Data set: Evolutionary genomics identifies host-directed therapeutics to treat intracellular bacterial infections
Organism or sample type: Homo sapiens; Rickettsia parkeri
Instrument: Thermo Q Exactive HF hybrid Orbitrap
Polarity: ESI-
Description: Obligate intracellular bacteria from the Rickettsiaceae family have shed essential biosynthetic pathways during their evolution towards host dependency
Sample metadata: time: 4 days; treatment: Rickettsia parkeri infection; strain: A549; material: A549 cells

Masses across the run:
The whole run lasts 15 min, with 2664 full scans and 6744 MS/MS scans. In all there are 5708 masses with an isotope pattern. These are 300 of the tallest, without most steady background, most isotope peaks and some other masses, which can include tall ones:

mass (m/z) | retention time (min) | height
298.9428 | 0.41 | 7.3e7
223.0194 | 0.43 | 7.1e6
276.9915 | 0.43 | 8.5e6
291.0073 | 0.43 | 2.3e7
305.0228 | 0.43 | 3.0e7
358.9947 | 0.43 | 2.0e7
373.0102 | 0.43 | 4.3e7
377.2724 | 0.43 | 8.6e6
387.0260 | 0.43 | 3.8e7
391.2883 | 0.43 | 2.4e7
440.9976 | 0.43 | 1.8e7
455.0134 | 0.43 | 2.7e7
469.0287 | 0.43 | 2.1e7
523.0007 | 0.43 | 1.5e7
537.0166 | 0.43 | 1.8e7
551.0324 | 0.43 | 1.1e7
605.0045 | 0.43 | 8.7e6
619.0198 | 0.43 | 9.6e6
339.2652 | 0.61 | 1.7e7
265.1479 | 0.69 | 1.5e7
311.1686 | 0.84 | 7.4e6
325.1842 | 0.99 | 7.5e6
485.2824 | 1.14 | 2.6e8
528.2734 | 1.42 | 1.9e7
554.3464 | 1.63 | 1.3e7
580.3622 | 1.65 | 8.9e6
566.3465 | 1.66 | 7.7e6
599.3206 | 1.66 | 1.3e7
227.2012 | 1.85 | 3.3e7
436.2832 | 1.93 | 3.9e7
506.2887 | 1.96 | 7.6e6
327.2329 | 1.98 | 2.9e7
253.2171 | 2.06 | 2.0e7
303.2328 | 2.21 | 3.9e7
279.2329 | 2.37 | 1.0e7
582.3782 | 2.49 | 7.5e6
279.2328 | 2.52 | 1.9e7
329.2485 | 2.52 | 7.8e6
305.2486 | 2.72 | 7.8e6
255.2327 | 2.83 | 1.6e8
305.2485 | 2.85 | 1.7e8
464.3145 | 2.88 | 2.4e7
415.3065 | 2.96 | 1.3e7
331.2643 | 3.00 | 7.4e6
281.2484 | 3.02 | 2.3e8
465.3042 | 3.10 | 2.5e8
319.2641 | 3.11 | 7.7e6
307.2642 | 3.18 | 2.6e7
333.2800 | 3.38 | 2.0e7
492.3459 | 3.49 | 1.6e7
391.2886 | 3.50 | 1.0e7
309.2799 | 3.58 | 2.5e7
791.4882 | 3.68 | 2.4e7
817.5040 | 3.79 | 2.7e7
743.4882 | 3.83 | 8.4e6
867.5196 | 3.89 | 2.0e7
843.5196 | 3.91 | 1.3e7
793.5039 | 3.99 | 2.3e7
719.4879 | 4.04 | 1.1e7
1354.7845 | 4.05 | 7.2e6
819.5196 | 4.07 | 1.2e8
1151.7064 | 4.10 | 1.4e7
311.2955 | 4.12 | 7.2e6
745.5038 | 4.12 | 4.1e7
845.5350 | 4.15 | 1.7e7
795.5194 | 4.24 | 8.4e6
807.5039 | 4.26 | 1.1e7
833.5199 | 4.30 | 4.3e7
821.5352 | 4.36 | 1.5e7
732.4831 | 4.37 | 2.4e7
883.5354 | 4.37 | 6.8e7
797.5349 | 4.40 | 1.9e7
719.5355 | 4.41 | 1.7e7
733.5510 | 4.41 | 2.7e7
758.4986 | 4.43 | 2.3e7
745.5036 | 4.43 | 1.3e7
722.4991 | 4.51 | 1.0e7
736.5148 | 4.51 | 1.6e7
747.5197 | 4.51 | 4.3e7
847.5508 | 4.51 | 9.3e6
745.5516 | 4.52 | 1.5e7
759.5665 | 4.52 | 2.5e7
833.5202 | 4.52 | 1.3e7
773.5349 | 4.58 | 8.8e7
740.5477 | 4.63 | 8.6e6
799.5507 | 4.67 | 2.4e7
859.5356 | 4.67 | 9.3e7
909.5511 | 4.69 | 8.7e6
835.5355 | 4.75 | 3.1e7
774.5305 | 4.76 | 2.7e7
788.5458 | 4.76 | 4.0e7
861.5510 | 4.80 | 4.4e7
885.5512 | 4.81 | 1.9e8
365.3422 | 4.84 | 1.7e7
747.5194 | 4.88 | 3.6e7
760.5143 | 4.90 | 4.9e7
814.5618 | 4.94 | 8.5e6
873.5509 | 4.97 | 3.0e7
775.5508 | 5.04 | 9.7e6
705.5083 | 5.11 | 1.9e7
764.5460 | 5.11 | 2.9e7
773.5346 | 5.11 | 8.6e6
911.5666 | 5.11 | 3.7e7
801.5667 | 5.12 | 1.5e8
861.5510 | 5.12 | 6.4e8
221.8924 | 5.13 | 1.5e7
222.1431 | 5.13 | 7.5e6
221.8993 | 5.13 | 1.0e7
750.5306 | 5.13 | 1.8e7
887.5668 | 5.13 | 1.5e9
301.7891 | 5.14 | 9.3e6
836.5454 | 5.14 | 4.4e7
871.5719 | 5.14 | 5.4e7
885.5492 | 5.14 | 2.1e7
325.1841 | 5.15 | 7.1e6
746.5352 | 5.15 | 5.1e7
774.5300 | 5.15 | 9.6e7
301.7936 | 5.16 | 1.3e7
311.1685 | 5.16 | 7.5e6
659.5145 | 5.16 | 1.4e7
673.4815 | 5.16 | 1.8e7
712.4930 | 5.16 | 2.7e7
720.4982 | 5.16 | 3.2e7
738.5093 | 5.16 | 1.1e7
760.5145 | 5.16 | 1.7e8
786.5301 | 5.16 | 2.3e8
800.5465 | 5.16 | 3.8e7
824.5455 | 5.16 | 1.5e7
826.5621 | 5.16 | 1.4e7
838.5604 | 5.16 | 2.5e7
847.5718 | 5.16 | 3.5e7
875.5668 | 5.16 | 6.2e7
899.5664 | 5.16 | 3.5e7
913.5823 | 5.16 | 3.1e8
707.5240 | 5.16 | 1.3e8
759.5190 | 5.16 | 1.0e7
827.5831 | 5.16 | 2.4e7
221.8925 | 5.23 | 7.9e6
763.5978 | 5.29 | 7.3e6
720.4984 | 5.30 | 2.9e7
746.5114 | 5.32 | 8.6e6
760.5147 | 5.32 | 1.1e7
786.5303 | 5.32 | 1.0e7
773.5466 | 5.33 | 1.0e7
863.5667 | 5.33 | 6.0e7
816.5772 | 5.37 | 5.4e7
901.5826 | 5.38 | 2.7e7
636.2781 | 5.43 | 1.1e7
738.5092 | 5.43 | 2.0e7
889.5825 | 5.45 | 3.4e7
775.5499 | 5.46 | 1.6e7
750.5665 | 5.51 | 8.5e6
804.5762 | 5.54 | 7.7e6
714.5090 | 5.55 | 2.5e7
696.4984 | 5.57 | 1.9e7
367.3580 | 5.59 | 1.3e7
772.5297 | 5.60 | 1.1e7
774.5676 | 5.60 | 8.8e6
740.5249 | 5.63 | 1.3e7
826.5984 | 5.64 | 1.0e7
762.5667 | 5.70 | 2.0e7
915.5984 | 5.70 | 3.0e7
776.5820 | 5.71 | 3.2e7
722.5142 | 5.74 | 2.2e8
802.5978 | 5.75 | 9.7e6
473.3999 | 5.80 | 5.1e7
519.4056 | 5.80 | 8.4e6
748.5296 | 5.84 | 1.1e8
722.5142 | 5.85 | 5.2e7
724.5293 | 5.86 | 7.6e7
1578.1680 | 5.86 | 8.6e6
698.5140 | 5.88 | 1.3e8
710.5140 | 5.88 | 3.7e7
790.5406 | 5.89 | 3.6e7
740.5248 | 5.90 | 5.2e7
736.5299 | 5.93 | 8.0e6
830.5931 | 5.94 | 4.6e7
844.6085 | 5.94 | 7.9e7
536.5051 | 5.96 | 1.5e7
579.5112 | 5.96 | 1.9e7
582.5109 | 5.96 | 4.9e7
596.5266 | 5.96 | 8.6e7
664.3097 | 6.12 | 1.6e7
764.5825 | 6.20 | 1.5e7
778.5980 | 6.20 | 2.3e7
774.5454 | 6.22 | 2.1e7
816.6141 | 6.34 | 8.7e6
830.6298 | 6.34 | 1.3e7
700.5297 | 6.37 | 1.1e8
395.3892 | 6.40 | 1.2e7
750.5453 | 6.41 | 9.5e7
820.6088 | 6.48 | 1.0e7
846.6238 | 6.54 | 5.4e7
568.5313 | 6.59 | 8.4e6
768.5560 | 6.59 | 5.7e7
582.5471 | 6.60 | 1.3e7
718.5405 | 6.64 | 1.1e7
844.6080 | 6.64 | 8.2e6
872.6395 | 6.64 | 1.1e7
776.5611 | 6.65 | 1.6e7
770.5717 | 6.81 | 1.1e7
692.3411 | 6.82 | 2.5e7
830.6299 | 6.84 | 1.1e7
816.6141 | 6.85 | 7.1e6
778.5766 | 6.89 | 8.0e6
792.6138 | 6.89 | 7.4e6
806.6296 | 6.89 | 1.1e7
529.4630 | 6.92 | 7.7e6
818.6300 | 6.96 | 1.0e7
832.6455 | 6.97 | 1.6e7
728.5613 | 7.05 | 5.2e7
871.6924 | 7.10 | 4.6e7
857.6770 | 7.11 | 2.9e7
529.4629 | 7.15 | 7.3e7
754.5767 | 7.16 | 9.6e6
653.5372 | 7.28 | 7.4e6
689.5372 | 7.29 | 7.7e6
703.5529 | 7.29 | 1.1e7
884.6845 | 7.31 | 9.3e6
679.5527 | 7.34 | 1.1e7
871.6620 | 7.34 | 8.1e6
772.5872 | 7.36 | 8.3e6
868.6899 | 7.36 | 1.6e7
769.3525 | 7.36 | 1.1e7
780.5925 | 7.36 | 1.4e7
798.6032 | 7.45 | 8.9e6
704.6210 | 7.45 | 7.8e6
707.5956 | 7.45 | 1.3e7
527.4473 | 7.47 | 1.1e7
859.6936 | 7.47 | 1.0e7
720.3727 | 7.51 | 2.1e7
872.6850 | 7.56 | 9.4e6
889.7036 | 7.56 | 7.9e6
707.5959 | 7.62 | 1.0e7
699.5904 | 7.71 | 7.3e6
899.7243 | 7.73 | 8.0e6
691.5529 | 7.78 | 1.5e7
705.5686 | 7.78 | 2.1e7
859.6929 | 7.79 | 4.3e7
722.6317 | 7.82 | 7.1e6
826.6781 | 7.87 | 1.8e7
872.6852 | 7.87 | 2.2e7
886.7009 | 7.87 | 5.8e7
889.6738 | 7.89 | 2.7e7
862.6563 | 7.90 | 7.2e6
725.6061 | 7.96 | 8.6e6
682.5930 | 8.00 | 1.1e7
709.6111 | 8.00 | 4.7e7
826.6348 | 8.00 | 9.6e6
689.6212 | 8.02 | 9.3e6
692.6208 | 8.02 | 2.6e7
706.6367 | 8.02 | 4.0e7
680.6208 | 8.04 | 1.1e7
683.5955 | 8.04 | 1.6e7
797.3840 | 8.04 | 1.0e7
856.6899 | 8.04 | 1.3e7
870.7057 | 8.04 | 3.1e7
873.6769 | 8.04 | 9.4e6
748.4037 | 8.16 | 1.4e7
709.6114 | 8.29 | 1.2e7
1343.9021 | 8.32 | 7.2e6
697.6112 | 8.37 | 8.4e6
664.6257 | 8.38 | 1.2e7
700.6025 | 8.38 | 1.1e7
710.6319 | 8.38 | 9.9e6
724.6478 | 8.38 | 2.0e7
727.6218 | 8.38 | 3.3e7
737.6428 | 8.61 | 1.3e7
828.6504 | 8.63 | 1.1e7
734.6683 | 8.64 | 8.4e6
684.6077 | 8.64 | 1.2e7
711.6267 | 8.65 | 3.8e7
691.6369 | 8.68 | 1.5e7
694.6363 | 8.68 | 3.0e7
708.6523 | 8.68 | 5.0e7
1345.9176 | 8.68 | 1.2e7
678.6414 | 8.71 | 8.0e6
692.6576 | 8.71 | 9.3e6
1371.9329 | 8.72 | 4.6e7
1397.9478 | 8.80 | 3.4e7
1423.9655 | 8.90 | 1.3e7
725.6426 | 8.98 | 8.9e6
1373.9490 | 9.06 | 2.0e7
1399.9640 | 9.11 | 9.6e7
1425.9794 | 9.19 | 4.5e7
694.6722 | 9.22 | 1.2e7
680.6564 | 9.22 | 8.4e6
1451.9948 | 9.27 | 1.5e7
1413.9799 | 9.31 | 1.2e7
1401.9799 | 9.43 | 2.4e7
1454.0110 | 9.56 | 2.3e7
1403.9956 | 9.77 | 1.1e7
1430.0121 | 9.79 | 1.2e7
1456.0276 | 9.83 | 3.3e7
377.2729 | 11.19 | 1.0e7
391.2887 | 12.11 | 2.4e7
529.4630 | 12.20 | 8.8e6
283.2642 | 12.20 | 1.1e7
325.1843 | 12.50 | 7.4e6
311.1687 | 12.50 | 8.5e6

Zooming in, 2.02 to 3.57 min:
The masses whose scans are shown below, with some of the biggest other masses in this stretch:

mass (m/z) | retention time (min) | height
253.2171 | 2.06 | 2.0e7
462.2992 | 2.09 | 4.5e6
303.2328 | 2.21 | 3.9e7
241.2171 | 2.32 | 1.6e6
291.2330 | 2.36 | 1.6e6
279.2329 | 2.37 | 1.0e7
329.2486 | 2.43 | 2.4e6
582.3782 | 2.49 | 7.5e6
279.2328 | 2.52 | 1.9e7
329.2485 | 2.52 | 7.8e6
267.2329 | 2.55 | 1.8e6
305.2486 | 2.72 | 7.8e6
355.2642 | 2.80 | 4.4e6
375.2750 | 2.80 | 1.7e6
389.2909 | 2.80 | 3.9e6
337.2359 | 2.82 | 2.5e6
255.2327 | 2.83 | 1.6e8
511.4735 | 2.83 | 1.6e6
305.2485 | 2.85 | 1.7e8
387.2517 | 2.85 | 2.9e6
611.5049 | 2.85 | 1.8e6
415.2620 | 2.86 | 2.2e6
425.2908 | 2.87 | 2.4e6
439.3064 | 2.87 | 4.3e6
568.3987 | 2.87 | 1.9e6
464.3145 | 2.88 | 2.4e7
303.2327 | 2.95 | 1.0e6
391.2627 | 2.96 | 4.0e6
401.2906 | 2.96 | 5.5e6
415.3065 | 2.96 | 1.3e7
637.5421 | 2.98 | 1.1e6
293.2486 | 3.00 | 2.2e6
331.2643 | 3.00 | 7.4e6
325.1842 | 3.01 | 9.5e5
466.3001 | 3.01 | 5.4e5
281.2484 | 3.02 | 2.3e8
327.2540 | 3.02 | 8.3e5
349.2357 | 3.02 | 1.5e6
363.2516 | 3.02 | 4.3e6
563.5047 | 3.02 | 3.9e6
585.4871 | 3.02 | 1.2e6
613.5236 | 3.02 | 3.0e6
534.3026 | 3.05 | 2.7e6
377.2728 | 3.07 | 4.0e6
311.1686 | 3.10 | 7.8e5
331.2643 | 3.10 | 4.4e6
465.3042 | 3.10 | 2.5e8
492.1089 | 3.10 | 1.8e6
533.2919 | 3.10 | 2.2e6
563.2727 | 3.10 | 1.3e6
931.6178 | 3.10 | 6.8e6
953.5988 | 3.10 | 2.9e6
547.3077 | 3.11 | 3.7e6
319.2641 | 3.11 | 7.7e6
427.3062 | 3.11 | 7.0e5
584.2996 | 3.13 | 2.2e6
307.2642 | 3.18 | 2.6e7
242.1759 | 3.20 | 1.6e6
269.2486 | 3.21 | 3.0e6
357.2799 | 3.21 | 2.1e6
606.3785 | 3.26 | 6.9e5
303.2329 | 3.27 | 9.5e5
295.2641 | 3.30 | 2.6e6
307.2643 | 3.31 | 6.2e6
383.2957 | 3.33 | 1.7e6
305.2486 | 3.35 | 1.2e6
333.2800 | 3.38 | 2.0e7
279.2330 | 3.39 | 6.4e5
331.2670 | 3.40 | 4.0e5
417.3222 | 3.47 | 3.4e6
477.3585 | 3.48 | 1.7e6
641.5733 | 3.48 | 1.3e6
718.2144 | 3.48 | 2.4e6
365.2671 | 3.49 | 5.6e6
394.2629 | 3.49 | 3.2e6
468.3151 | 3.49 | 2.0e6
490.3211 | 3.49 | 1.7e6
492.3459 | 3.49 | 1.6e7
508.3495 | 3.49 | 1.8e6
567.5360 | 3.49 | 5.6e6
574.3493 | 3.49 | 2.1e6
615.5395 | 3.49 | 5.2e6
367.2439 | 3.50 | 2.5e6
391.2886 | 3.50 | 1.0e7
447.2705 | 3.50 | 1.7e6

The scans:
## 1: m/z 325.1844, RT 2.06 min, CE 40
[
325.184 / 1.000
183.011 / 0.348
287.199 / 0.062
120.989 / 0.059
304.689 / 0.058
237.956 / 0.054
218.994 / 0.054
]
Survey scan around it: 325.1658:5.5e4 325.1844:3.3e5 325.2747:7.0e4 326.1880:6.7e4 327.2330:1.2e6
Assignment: Tentatively 4-dodecan-3-ylbenzenesulfonic acid, CCCCCCCCCC(CC)c1ccc(S(=O)(=O)O)cc1 or a related isomer (C18H30O3S, [M-H]-). Confidence 0.50. Class: Benzene and substituted derivatives. A better scan would help confirm this.
Peak formulas, by exact mass:
  325.184 precursor
  183.011 C8H7O3S- loss of C10H22
Ranked candidates for C18H30O3S [M-H]-:
  4-dodecan-3-ylbenzenesulfonic acid, CCCCCCCCCC(CC)c1ccc(S(=O)(=O)O)cc1 (0.22)
  Dodecylbenzenesulfonic acid, CCCCCCCCCCCCc1ccc(S(=O)(=O)O)cc1 (0.07)
  4-dodecan-4-ylbenzenesulfonic acid, CCCCCCCCC(CCC)c1ccc(S(=O)(=O)O)cc1 (0.05)
  4-dodecan-6-ylbenzenesulfonic acid, CCCCCCC(CCCCC)c1ccc(S(=O)(=O)O)cc1 (0.05)
  4-dodecan-5-ylbenzenesulfonic acid, CCCCCCCC(CCCC)c1ccc(S(=O)(=O)O)cc1 (0.05)
  none of these (0.56)

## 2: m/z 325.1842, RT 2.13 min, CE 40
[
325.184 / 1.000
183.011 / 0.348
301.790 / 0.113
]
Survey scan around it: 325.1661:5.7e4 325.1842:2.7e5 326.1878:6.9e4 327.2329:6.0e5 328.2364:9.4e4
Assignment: Tentatively 4-dodecan-3-ylbenzenesulfonic acid, CCCCCCCCCC(CC)c1ccc(S(=O)(=O)O)cc1 or a related isomer (C18H30O3S, [M-H]-). Confidence 0.50. Class: Benzene and substituted derivatives. A better scan would help confirm this.
Peak formulas, by exact mass:
  325.184 precursor
  183.011 C8H7O3S- loss of C10H22
Ranked candidates for C18H30O3S [M-H]-:
  4-dodecan-3-ylbenzenesulfonic acid, CCCCCCCCCC(CC)c1ccc(S(=O)(=O)O)cc1 (0.22)
  Dodecylbenzenesulfonic acid, CCCCCCCCCCCCc1ccc(S(=O)(=O)O)cc1 (0.07)
  4-dodecan-4-ylbenzenesulfonic acid, CCCCCCCCC(CCC)c1ccc(S(=O)(=O)O)cc1 (0.05)
  4-dodecan-6-ylbenzenesulfonic acid, CCCCCCC(CCCCC)c1ccc(S(=O)(=O)O)cc1 (0.05)
  4-dodecan-5-ylbenzenesulfonic acid, CCCCCCCC(CCCC)c1ccc(S(=O)(=O)O)cc1 (0.05)
  none of these (0.56)

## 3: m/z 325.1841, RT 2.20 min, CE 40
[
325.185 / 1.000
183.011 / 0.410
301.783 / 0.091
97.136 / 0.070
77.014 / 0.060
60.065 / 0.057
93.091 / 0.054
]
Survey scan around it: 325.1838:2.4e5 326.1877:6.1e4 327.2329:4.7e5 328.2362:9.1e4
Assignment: Tentatively 4-dodecan-3-ylbenzenesulfonic acid, CCCCCCCCCC(CC)c1ccc(S(=O)(=O)O)cc1 or a related isomer (C18H30O3S, [M-H]-). Confidence 0.50. Class: Benzene and substituted derivatives. A better scan would help confirm this.
Peak formulas, by exact mass:
  325.185 precursor
  183.011 C8H7O3S- loss of C10H22
Ranked candidates for C18H30O3S [M-H]-:
  4-dodecan-3-ylbenzenesulfonic acid, CCCCCCCCCC(CC)c1ccc(S(=O)(=O)O)cc1 (0.22)
  Dodecylbenzenesulfonic acid, CCCCCCCCCCCCc1ccc(S(=O)(=O)O)cc1 (0.07)
  4-dodecan-4-ylbenzenesulfonic acid, CCCCCCCCC(CCC)c1ccc(S(=O)(=O)O)cc1 (0.05)
  4-dodecan-6-ylbenzenesulfonic acid, CCCCCCC(CCCCC)c1ccc(S(=O)(=O)O)cc1 (0.05)
  4-dodecan-5-ylbenzenesulfonic acid, CCCCCCCC(CCCC)c1ccc(S(=O)(=O)O)cc1 (0.05)
  none of these (0.56)

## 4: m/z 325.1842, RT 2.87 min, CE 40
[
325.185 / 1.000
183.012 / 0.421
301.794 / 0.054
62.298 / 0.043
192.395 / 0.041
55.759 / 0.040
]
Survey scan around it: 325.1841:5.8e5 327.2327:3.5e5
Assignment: Tentatively 4-dodecan-3-ylbenzenesulfonic acid, CCCCCCCCCC(CC)c1ccc(S(=O)(=O)O)cc1 or a related isomer (C18H30O3S, [M-H]-). Confidence 0.51. Class: Benzene and substituted derivatives.
Peak formulas, by exact mass:
  325.185 precursor
  183.012 C8H7O3S- loss of C10H22
Ranked candidates for C18H30O3S [M-H]-:
  4-dodecan-3-ylbenzenesulfonic acid, CCCCCCCCCC(CC)c1ccc(S(=O)(=O)O)cc1 (0.28)
  Dodecylbenzenesulfonic acid, CCCCCCCCCCCCc1ccc(S(=O)(=O)O)cc1 (0.09)
  4-dodecan-4-ylbenzenesulfonic acid, CCCCCCCCC(CCC)c1ccc(S(=O)(=O)O)cc1 (0.07)
  4-dodecan-6-ylbenzenesulfonic acid, CCCCCCC(CCCCC)c1ccc(S(=O)(=O)O)cc1 (0.06)
  4-dodecan-5-ylbenzenesulfonic acid, CCCCCCCC(CCCC)c1ccc(S(=O)(=O)O)cc1 (0.06)
  none of these (0.44)

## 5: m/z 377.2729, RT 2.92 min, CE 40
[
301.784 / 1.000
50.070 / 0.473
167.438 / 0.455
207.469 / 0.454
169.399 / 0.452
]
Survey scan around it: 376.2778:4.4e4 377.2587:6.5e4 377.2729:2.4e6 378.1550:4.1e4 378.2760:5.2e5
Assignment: Tentative composition C20H41O4S-. This ion alone may not settle the call. Much of the strong signal is not assigned to this ion.

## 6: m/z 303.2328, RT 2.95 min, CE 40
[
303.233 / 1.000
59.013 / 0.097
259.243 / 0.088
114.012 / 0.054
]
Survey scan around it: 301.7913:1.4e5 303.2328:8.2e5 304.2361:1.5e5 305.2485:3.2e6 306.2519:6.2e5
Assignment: Tentative composition C20H31O2-. A better scan would help confirm this.

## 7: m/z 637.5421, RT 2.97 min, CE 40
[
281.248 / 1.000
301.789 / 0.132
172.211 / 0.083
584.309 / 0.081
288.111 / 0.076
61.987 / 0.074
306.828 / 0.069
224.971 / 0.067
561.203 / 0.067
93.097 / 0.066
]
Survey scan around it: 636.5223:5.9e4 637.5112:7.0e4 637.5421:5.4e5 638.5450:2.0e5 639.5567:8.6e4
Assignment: Tentative composition C39H73O6-. Confidence 0.82.
Peak formulas, by exact mass:
  281.248 C18H33O2-

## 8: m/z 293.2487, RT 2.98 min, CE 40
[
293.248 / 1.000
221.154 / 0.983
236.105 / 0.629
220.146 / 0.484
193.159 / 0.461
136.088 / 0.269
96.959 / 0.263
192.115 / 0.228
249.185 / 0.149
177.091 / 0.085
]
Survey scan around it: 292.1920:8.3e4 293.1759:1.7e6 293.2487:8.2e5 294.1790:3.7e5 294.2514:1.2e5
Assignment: Tentative composition C19H33O2-. The spectrum may be mixed.

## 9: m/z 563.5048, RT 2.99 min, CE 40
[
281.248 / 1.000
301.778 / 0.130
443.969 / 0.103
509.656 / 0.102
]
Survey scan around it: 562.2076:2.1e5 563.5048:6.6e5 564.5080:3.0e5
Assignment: The ion is C36H67O4-. Confidence 0.98.
Peak formulas, by exact mass:
  281.248 C18H33O2-

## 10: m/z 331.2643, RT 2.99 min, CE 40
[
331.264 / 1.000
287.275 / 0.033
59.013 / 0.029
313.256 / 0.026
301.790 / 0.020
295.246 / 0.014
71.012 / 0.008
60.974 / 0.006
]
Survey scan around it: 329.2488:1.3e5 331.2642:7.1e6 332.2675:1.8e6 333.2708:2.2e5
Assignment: Tentatively the lipid FA 22:4 (C22H36O2, [M-H]-).

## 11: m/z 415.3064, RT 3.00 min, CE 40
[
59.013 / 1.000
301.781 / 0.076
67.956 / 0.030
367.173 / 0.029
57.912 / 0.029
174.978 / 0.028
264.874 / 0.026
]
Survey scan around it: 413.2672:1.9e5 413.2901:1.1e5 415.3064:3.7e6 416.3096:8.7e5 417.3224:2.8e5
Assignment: Tentative composition C23H43O6-. A better scan would help confirm this.

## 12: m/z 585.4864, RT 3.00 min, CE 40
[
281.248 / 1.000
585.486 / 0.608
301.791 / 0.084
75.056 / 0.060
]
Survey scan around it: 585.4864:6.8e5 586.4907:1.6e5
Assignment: Tentatively FAHFA 36:1, CCCCCCCCC=CCCCCCCCC(=O)OC(CCCCCCCCC)CCCCCCCC(=O)O or a related isomer (C36H68O4, [M+Na-2H]-). This ion alone may not settle the call. Confidence 0.55.
Peak formulas, by exact mass:
  585.486 precursor
  281.248 C18H33O2-

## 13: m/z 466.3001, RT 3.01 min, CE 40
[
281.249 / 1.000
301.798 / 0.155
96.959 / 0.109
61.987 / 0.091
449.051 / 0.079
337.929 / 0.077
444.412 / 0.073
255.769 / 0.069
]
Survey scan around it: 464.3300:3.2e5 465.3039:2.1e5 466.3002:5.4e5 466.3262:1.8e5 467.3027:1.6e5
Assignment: Candidate ion formulas, none certain: C26H44NO4S-, score 0.13. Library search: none.

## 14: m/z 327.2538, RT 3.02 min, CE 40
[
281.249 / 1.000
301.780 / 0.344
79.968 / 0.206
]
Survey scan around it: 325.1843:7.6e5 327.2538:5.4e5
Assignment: Tentative composition C19H35O4-. Confidence 0.78.
Peak formulas, by exact mass:
  281.249 C18H33O2- loss of CH2O2

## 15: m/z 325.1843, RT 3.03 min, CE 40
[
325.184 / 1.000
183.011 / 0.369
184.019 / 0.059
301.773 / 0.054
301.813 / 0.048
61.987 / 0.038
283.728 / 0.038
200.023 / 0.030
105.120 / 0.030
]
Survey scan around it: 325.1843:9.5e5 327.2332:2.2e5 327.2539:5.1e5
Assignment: Tentative composition C18H29O3S-. Confidence 0.66. Class: Benzene and substituted derivatives.
Peak formulas, by exact mass:
  325.184 precursor
  184.019 C8H8O3S-•
  183.011 C8H7O3S- loss of C10H22

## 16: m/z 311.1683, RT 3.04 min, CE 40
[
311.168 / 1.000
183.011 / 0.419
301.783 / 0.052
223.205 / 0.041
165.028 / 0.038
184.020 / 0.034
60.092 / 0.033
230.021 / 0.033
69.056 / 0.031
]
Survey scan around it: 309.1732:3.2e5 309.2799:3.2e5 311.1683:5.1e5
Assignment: Ion C17H27O3S-, likely [M-H]- of C17H28O3S; structure open. Confidence 0.93. Class: Benzene and substituted derivatives. A better scan would help confirm this.
Peak formulas, by exact mass:
  311.168 precursor
  183.011 C8H7O3S- loss of C9H20
Ranked candidates for C17H28O3S [M-H]-:
  4-undecan-3-ylbenzenesulfonic acid, CCCCCCCCC(CC)c1ccc(S(=O)(=O)O)cc1 (0.12)
  4-undecan-6-ylbenzenesulfonic acid, CCCCCC(CCCCC)c1ccc(S(=O)(=O)O)cc1 (0.10)
  C11-LAS, CCCCCCC(CCCC)c1ccc(S(=O)(=O)O)cc1 (0.06)
  4-undecan-2-ylbenzenesulfonic acid, CCCCCCCCCC(C)c1ccc(S(=O)(=O)O)cc1 (0.06)
  none of these (0.66)

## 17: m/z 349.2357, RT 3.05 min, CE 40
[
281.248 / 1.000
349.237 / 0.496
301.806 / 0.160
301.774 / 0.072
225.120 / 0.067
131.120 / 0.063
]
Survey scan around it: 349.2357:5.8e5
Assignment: Elutes with scan 14, and together they fit one molecule, C18H34O2, as [M+HCOO]- there and [M-H+HCOONa]- here. So this ion is probably C19H34NaO4-.
Peak formulas, by exact mass:
  349.237 precursor
  281.248 C18H33O2- loss of CHNaO2

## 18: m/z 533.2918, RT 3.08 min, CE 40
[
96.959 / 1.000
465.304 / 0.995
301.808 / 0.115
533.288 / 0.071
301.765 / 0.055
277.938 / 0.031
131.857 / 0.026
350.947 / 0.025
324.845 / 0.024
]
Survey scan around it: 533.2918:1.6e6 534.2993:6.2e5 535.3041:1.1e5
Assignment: The ion is C28H46NaO6S-. This ion alone may not settle the call.

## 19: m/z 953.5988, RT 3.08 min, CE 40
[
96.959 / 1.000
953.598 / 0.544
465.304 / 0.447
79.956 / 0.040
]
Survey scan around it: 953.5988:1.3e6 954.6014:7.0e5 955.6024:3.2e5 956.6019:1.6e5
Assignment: Tentative composition C54H90NaO8S2-. This ion alone may not settle the call. Confidence 0.75.
Peak formulas, by exact mass:
  953.598 precursor
  465.304 C27H45O4S-
  96.959 HO4S-

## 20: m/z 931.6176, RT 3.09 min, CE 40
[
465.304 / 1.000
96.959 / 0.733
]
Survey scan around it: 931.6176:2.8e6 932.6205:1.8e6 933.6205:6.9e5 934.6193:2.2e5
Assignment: The ion is C54H91O8S2-. Confidence 0.95. Class: Steroids and steroid derivatives. This ion alone may not settle the call.
Peak formulas, by exact mass:
  465.304 C27H45O4S-

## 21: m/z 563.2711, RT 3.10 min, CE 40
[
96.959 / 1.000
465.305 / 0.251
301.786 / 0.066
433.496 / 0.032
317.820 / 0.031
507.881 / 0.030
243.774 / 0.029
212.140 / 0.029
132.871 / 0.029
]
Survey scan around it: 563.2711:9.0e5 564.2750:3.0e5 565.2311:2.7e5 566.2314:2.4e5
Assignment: Tentative composition C27H47O8S2-. A better scan would help confirm this.

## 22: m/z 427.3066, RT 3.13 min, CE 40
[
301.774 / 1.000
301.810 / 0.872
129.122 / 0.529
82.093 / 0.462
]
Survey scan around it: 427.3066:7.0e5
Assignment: Tentative composition C24H43O6-. Much of the strong signal is not assigned to this ion.

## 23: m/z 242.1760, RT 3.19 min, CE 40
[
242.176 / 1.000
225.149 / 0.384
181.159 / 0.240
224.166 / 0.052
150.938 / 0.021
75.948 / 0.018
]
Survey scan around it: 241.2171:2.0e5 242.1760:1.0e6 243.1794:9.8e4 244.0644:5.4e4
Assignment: Ion C13H24NO3-, likely [M-H]- of C13H25NO3; structure open. Confidence 1.00. Class: Fatty Acyls.
Peak formulas, by exact mass:
  242.176 precursor
  225.149 C13H21O3- loss of NH3
  224.166 C13H22NO2- loss of H2O
  181.159 C12H21O- loss of CH3NO2
Ranked candidates for C13H25NO3 [M-H]-:
  13-amino-13-oxotridecanoic acid, NC(=O)CCCCCCCCCCCC(=O)O (in silico) (0.17)
  none of these (0.83)

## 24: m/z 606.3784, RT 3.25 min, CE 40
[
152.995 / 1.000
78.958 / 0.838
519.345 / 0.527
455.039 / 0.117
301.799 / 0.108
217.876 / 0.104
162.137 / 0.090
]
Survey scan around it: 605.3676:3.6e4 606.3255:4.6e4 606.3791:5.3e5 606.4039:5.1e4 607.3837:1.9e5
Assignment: [M-H]- of LPS 24:1, C30H58NO9P. Confidence 0.95.
Peak formulas, by exact mass:
  519.345 C27H52O7P- loss of C3H5NO2
  152.995 C3H6O5P-

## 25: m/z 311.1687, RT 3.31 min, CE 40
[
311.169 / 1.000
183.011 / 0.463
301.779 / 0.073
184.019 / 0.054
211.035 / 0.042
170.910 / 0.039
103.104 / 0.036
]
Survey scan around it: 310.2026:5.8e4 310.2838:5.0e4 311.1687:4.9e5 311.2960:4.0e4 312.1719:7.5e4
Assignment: Ion C17H27O3S-, likely [M-H]- of C17H28O3S; structure open. Confidence 0.95. Class: Benzene and substituted derivatives.
Peak formulas, by exact mass:
  311.169 precursor
  184.019 C8H8O3S-•
  183.011 C8H7O3S- loss of C9H20
Ranked candidates for C17H28O3S [M-H]-:
  4-undecan-3-ylbenzenesulfonic acid, CCCCCCCCC(CC)c1ccc(S(=O)(=O)O)cc1 (0.13)
  4-undecan-6-ylbenzenesulfonic acid, CCCCCC(CCCCC)c1ccc(S(=O)(=O)O)cc1 (0.11)
  C11-LAS, CCCCCCC(CCCC)c1ccc(S(=O)(=O)O)cc1 (0.07)
  4-undecan-2-ylbenzenesulfonic acid, CCCCCCCCCC(C)c1ccc(S(=O)(=O)O)cc1 (0.07)
  none of these (0.62)

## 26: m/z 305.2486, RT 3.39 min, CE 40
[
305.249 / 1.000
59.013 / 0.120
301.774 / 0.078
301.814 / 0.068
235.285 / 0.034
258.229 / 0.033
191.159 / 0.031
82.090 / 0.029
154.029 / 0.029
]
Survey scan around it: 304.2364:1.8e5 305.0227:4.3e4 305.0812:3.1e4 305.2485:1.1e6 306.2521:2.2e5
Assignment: Tentative composition C20H33O2-. A better scan would help confirm this.

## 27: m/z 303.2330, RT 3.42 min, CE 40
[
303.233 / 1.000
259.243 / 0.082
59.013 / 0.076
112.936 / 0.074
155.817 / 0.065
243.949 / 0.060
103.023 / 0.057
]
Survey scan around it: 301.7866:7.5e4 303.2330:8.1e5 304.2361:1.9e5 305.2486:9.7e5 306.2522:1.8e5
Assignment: Ion C20H31O2-, likely [M-H]- of C20H32O2; structure open.

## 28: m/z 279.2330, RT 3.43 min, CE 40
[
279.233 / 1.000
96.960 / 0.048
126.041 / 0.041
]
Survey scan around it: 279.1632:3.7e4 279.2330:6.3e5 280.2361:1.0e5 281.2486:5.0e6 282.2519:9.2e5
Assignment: Tentative composition C18H31O2-. A better scan would help confirm this.

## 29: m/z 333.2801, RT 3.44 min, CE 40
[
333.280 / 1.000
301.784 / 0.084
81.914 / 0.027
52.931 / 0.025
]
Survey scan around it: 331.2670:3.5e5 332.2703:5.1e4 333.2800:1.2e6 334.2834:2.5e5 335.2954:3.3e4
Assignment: Tentative composition C22H37O2-.

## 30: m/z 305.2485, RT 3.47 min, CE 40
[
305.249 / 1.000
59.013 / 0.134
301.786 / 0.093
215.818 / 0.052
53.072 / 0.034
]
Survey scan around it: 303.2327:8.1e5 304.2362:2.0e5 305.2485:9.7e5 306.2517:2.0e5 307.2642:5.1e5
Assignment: Tentative composition C20H33O2-.

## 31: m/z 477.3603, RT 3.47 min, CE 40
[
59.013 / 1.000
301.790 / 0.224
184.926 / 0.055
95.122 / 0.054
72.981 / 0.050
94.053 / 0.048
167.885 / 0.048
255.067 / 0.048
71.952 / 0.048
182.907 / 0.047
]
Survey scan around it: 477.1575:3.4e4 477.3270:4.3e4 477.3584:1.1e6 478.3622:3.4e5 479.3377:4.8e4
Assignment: Tentative composition C29H49O5-. A better scan would help confirm this.

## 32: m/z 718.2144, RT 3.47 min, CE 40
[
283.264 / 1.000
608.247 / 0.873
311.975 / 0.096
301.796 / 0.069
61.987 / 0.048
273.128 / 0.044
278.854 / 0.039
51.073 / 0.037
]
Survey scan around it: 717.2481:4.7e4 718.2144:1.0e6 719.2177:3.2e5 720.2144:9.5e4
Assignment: Candidate ion formulas, none certain: C29H40N3O16S-, score 0.66. Top candidate: [M-H]- of C29H41N3O16S. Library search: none.

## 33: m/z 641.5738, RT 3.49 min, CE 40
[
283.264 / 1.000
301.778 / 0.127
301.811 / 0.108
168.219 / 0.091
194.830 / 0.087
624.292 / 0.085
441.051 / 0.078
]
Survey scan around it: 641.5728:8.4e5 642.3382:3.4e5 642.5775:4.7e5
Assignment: Tentative composition C39H77O6-.
Peak formulas, by exact mass:
  283.264 C18H35O2-

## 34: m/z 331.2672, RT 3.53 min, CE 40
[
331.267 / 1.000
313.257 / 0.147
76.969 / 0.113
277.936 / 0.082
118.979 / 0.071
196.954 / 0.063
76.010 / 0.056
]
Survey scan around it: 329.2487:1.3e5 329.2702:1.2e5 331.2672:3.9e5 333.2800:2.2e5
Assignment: The ion is C19H37O4-. The selected precursor is its M+2 isotope peak.

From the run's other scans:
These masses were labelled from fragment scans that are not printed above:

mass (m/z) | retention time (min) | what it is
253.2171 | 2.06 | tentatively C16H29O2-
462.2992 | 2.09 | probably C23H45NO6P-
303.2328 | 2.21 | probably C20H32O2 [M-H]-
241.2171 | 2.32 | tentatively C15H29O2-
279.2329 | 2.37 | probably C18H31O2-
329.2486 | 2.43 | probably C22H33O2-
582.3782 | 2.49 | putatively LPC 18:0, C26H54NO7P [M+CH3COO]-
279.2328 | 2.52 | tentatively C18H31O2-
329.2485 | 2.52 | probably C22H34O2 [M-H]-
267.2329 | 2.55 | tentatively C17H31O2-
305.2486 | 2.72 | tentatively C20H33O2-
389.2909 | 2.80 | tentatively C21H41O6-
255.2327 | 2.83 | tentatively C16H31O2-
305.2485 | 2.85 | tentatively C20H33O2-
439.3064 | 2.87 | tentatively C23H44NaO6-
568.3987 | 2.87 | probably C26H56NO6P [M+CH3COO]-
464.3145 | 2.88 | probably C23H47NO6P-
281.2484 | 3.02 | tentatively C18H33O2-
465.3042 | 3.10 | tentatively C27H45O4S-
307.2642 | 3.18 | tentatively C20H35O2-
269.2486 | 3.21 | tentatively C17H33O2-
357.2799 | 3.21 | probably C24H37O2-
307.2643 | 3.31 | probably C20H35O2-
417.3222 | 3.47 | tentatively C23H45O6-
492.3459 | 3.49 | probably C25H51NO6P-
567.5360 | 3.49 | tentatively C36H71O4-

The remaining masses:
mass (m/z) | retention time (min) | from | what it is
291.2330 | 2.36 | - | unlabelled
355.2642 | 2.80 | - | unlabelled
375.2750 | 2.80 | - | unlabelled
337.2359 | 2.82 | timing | probably [M-H+CH3COONa]- of the molecule that gives 255.2327 (tentatively C16H32O2)
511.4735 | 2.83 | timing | probably [2M-H]- of the molecule that gives 255.2327 (tentatively C16H32O2)
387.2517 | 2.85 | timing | probably [M-H+CH3COONa]- of the molecule that gives 305.2485 (tentatively C20H34O2)
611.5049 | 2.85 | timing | probably [2M-H]- of the molecule that gives 305.2485 (tentatively C20H34O2)
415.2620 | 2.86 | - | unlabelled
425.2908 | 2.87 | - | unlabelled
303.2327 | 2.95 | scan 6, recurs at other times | tentatively C20H31O2- (perhaps background, or a peak's tail)
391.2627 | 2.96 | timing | probably [M+Cl]- of the molecule that gives 415.3065 (tentatively C21H40O4)
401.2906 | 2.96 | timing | probably [M+HCOO]- of the molecule that gives 415.3065 (tentatively C21H40O4)
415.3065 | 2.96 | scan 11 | tentatively C23H43O6-, which with 401.2906 and 391.2627 fits [M+CH3COO]- of C21H40O4
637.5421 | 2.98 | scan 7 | tentatively C39H73O6-
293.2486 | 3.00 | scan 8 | tentatively C19H33O2- (the spectrum may be mixed)
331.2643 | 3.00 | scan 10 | tentatively FA 22:4, C22H36O2 [M-H]-
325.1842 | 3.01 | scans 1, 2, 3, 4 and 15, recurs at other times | tentatively 4-dodecan-3-ylbenzenesulfonic acid or an isomer, C18H30O3S [M-H]-, usually a lab contaminant (perhaps background, or a peak's tail)
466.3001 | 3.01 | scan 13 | unlabelled
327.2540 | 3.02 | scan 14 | tentatively C19H35O4-, which with 349.2357 and 363.2516 fits [M+HCOO]- of C18H34O2
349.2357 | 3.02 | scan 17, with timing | probably [M-H+HCOONa]- of the molecule that gives 327.2540 (tentatively C18H34O2)
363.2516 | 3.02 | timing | probably [M-H+CH3COONa]- of the molecule that gives 327.2540 (tentatively C18H34O2)
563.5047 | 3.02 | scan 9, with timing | probably [M-H]- of the molecule that gives 585.4871 (tentatively FAHFA 36:1 or an isomer)
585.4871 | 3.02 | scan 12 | tentatively FAHFA 36:1 or an isomer, C36H68O4 [M+Na-2H]-
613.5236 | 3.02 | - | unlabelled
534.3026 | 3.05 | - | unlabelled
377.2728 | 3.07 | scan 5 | tentatively C20H41O4S- (the spectrum may be mixed)
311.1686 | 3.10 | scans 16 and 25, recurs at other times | probably C17H28O3S [M-H]- (perhaps background, or a peak's tail)
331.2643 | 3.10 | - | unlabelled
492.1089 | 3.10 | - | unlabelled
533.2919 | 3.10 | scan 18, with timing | probably [M-H+HCOONa]- of the molecule that gives 465.3042 (tentatively C27H46O4S)
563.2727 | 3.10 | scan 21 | tentatively C27H47O8S2-
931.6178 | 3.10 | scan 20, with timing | probably [2M-H]- of the molecule that gives 465.3042 (tentatively C27H46O4S)
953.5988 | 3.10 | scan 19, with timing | probably [2M+Na-2H]- of the molecule that gives 465.3042 (tentatively C27H46O4S)
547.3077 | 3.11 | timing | probably [M-H+CH3COONa]- of the molecule that gives 465.3042 (tentatively C27H46O4S)
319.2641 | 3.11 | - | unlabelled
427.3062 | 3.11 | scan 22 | tentatively C24H43O6- (the spectrum may be mixed)
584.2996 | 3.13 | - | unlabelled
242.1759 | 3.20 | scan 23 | probably C13H25NO3 [M-H]-
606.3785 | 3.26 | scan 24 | LPS 24:1, C30H58NO9P [M-H]-
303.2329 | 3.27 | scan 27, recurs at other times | probably C20H32O2 [M-H]- (perhaps background, or a peak's tail)
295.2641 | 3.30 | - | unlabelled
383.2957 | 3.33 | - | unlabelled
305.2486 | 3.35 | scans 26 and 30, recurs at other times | tentatively C20H33O2- (perhaps background, or a peak's tail)
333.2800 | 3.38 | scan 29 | tentatively C22H37O2-
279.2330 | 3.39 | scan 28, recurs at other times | tentatively C18H31O2- (perhaps background, or a peak's tail)
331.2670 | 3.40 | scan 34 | perhaps an isotope peak of C19H37O4-
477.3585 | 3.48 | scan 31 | tentatively C29H49O5-
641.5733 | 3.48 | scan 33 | tentatively C39H77O6-
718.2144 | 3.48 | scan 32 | unlabelled
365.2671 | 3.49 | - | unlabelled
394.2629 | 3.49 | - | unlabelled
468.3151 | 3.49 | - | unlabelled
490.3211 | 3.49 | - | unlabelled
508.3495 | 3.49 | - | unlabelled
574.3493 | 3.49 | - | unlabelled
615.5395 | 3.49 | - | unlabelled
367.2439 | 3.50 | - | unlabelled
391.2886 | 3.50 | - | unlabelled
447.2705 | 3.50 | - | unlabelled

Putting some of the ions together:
- At 2.83 min, 3 masses probably come from one molecule, C16H32O2: 255.2327 [M-H]-, 337.2359 [M-H+CH3COONa]- and 511.4735 [2M-H]-.
- At 2.85 min, 3 masses probably come from one molecule, C20H34O2: 305.2485 [M-H]-, 387.2517 [M-H+CH3COONa]- and 611.5049 [2M-H]-.
- At 2.96 min, 3 masses probably come from one molecule, C21H40O4: 415.3065 [M+CH3COO]-, 401.2906 [M+HCOO]- and 391.2627 [M+Cl]-.
- At 3.02 min, 2 masses probably come from one molecule, tentatively FAHFA 36:1 or an isomer (C36H68O4): 585.4871 [M+Na-2H]- and 563.5047 [M-H]-.
- At 3.02 min, 3 masses probably come from one molecule, C18H34O2: 327.2540 [M+HCOO]-, 349.2357 [M-H+HCOONa]- and 363.2516 [M-H+CH3COONa]-.
- At 3.10 min, 5 masses probably come from one molecule, C27H46O4S: 465.3042 [M-H]-, 533.2919 [M-H+HCOONa]-, 547.3077 [M-H+CH3COONa]-, 931.6178 [2M-H]- and 953.5988 [2M+Na-2H]-.